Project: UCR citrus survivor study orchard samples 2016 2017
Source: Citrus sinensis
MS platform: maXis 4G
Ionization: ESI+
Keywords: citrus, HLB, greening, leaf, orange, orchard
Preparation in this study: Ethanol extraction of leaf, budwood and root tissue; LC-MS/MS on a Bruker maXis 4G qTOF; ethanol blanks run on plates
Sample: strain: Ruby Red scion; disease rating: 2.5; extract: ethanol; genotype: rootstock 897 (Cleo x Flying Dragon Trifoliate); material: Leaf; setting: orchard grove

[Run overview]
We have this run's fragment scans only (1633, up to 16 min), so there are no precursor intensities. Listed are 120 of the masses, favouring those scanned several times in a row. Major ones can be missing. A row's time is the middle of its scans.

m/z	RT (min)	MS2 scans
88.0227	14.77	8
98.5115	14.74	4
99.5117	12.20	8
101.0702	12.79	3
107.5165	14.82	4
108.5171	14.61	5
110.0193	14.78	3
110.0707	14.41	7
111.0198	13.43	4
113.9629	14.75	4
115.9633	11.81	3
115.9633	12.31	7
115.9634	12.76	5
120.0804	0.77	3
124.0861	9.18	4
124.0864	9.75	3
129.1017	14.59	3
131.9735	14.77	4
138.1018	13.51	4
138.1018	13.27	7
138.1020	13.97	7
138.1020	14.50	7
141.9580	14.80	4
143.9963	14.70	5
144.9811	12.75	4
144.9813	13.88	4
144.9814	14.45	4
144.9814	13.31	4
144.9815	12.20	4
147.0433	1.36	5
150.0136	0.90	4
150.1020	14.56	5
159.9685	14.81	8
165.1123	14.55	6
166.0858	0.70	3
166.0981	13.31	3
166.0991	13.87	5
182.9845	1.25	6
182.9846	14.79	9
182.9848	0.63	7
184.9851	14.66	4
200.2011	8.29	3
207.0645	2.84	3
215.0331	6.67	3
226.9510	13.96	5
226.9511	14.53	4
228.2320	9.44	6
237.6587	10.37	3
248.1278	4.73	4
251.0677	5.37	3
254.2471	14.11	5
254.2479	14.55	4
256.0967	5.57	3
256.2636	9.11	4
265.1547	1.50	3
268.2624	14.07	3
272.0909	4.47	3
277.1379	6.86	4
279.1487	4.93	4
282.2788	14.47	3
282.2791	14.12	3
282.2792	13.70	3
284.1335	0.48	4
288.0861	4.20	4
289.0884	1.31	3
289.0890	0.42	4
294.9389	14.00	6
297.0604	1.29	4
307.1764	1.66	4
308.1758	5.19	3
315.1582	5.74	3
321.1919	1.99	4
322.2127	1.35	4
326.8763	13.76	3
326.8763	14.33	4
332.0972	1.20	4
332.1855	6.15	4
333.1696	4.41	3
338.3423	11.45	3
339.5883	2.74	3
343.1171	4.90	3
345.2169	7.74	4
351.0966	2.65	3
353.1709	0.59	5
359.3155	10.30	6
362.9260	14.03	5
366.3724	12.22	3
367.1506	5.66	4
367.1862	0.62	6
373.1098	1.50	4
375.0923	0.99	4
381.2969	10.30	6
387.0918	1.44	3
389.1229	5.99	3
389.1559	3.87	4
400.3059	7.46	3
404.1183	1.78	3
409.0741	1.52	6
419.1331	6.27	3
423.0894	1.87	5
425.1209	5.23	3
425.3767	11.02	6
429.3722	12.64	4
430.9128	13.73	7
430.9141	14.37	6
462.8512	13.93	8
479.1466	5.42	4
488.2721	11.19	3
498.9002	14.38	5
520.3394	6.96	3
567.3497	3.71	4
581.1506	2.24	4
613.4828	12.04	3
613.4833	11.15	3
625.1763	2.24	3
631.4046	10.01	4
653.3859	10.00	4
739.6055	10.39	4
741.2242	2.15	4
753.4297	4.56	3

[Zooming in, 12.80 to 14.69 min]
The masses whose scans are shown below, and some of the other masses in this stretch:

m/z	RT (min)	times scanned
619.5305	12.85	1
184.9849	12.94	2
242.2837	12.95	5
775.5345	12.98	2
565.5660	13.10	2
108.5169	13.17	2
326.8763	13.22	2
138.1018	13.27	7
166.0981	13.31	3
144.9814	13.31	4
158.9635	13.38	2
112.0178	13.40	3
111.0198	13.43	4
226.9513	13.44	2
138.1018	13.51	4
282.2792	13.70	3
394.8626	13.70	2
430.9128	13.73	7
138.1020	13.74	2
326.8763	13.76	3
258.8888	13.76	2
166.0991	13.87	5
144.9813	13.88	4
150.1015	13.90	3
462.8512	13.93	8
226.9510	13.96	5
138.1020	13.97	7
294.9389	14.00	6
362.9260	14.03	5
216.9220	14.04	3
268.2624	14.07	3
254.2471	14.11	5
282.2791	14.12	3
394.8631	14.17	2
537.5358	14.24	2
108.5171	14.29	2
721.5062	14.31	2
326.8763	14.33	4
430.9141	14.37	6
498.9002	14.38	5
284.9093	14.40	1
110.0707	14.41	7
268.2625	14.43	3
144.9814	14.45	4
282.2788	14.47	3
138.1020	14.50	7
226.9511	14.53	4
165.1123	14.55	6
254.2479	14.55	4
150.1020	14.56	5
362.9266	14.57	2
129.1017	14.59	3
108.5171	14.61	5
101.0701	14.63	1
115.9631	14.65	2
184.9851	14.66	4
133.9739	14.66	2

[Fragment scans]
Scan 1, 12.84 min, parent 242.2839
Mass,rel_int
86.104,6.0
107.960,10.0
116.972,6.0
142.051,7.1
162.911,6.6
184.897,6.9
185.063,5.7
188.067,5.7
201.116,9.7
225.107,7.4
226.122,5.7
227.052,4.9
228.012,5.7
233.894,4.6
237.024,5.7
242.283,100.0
Best ion formula, uncertain: C16H36N+.

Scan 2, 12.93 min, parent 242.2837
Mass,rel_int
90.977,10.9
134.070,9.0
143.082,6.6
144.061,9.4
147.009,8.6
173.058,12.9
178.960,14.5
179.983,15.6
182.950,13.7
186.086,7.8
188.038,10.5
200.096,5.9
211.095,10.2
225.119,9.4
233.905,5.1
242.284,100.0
Best ion formula, uncertain: C16H36N+.

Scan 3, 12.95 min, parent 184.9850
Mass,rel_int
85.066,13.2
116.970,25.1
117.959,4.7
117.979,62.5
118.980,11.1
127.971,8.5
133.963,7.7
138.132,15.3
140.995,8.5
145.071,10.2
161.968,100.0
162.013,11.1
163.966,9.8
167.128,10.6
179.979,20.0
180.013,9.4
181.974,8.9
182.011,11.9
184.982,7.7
Likely inorganic or metal-containing ion. (p = 0.80)

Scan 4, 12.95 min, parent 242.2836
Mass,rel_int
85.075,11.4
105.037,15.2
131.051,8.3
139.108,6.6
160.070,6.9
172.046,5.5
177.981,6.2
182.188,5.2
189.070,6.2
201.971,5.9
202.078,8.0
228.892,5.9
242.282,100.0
Best ion formula, uncertain: C16H36N+.

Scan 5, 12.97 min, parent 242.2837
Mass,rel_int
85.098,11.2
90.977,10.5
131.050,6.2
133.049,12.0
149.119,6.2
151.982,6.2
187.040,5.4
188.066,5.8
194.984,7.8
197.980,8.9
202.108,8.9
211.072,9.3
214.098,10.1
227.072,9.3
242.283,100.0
Best ion formula, uncertain: C16H36N+.

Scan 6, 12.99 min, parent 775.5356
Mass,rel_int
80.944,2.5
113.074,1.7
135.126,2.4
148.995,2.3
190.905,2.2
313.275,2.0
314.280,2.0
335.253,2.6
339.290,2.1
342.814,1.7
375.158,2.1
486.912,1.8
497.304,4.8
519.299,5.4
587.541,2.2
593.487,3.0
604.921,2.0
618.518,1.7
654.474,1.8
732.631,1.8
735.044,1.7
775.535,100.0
No confident match or formula.

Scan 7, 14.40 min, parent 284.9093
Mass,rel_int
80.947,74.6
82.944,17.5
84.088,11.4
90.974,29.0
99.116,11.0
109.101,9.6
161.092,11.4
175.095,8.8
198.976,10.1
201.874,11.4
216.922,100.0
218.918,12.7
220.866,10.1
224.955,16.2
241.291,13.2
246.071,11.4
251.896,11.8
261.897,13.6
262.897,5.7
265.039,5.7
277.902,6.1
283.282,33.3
Likely inorganic or metal-containing ion. (p = 0.65)

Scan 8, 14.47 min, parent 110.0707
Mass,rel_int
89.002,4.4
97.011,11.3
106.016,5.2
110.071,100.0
Ion formula C5H8N3+; adduct and structure open. A better scan would help confirm this.

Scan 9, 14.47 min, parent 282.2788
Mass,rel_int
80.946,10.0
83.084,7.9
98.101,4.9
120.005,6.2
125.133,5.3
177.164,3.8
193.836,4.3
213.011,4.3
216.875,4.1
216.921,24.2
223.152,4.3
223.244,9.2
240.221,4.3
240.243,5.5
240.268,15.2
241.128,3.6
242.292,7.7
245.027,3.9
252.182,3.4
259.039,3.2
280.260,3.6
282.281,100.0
Losses from the precursor: C2H2O to 240.268.

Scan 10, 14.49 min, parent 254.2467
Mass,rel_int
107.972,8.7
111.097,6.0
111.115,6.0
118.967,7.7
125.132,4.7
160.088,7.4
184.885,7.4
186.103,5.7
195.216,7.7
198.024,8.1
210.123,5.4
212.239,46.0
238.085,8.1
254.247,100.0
Best ion formula, uncertain: C16H32NO+. A better scan would help confirm this.

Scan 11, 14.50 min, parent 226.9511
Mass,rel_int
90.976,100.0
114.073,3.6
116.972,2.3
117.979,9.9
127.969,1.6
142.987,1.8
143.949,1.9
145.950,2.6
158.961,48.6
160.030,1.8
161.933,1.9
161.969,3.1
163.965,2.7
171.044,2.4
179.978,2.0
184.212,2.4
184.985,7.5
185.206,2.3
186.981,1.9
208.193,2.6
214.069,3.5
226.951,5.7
Likely salt cluster ion. (p = 0.80)

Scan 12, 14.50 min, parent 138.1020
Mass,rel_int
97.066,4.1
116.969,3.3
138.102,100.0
Ion formula C7H12N3+; adduct and structure open. A better scan would help confirm this.

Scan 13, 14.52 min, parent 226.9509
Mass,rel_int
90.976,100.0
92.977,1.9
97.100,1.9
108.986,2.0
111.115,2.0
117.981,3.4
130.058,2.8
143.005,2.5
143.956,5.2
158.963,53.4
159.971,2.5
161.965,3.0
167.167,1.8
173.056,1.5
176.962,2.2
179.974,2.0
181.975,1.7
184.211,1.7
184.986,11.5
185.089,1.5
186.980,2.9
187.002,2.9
Likely salt cluster ion. (p = 0.80)

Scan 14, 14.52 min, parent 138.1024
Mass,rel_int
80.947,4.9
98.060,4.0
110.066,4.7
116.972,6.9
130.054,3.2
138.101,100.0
Likely formula C7H11N3 ([M+H]+, ion C7H12N3+).

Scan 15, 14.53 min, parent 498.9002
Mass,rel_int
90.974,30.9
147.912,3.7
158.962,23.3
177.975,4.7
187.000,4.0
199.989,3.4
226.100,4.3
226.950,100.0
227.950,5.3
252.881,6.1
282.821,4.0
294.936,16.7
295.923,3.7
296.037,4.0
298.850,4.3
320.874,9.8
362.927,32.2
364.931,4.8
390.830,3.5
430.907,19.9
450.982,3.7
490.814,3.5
Likely salt cluster ion. (p = 0.80)

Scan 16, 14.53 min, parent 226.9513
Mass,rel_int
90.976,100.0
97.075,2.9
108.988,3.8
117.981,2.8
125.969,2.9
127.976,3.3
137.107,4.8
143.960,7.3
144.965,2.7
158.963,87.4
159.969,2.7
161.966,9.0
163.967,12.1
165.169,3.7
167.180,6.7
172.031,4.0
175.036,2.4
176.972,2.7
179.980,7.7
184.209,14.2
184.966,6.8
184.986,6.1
Likely salt cluster ion. (p = 0.80)

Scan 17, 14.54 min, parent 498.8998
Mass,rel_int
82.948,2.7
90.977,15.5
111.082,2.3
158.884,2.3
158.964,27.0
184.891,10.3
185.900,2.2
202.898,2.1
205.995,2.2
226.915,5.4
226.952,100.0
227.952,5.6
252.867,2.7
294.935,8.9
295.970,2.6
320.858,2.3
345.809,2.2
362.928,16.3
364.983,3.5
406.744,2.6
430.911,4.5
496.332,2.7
Likely salt cluster ion. (p = 0.80)

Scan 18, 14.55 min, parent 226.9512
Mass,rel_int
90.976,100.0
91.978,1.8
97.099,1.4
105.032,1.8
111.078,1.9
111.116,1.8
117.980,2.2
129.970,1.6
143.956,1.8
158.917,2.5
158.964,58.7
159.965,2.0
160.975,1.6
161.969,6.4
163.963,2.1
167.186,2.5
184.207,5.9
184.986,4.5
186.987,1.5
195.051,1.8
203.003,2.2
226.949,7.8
Likely salt cluster ion. (p = 0.80)

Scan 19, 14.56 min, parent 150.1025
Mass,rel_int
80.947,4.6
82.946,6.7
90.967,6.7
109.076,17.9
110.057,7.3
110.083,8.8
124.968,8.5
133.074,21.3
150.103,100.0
Best ion formula, uncertain: C8H12N3+. A better scan would help confirm this.

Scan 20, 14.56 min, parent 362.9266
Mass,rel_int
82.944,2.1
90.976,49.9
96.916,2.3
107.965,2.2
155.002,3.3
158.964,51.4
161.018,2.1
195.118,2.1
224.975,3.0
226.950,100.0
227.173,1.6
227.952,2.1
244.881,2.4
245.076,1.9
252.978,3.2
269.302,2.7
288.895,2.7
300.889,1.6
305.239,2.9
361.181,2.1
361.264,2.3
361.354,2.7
Likely salt cluster ion. (p = 0.80)

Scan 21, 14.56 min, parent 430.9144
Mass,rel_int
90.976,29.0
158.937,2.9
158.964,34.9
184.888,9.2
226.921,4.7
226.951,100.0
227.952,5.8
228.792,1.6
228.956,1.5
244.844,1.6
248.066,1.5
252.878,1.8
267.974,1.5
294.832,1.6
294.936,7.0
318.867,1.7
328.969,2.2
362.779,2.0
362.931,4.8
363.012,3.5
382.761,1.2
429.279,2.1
Likely salt cluster ion. (p = 0.80)

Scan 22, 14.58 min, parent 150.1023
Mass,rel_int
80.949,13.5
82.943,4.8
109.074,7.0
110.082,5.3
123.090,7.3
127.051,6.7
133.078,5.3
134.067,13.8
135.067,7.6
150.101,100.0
Best ion formula, uncertain: C8H12N3+.

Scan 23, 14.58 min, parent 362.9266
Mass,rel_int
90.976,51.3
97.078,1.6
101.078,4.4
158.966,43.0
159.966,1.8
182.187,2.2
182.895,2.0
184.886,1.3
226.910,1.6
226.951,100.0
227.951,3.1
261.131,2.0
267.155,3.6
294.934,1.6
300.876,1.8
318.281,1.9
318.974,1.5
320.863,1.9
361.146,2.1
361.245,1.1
Likely salt cluster ion. (p = 0.80)

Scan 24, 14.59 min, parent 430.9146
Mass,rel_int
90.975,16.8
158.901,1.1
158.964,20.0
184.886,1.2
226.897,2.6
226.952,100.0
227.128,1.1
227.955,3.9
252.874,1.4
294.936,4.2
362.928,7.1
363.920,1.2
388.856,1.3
Likely salt cluster ion. (p = 0.80)

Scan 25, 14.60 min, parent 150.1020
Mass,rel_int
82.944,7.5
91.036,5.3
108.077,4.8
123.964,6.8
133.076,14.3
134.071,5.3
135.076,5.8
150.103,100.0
Ion formula C8H12N3+; adduct and structure open. A better scan would help confirm this.

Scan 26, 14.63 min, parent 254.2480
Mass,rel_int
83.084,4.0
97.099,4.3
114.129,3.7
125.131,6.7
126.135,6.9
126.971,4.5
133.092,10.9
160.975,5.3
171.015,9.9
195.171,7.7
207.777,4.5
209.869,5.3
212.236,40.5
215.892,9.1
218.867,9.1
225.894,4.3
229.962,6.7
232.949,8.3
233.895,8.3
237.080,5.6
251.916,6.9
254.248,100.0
Ion formula C16H32NO+; adduct and structure open. A better scan would help confirm this.

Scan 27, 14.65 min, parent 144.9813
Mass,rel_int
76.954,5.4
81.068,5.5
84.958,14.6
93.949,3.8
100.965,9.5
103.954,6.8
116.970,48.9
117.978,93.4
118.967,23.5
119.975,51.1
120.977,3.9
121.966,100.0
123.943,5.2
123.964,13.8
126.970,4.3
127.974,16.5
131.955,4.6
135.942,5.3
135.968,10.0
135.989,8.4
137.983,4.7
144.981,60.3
Likely inorganic or metal-containing ion. (p = 0.80)

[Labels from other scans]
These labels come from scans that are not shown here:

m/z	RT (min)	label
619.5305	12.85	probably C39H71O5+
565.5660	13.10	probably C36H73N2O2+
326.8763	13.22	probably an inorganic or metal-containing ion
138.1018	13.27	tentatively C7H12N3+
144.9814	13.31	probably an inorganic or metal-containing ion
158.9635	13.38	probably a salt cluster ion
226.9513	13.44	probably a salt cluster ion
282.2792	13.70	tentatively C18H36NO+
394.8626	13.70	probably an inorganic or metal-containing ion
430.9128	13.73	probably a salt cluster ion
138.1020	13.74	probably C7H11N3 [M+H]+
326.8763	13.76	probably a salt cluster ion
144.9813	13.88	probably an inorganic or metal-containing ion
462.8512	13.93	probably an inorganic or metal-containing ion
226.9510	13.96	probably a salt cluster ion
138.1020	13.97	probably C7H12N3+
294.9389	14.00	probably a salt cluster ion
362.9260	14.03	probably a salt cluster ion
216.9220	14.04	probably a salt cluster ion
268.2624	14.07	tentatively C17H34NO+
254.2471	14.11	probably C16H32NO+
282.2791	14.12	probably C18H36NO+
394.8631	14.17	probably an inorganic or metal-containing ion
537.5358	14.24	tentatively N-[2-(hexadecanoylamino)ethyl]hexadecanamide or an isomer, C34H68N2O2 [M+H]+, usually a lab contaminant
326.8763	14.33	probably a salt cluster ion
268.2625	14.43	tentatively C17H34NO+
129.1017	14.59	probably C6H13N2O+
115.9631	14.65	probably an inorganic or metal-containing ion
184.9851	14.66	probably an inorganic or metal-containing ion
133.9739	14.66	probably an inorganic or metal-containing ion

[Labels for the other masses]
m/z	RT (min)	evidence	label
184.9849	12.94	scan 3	probably an inorganic or metal-containing ion
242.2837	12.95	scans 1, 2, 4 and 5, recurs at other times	tentatively C16H36N+ (perhaps background, or a peak's tail)
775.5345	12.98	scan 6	not assigned
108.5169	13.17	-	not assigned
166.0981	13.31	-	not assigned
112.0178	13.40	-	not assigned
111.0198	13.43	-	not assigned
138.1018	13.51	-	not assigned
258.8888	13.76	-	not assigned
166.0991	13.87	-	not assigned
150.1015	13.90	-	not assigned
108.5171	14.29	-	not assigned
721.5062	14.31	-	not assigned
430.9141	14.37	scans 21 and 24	probably a salt cluster ion
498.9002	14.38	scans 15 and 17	probably a salt cluster ion
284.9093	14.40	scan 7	probably an inorganic or metal-containing ion
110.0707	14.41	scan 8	probably C5H8N3+
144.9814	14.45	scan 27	probably an inorganic or metal-containing ion
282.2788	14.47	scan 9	not assigned
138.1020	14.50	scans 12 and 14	probably C7H11N3 [M+H]+
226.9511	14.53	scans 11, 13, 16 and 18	probably a salt cluster ion
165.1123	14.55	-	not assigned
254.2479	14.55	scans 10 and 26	tentatively C16H32NO+
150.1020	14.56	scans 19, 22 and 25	tentatively C8H12N3+
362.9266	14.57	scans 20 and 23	probably a salt cluster ion
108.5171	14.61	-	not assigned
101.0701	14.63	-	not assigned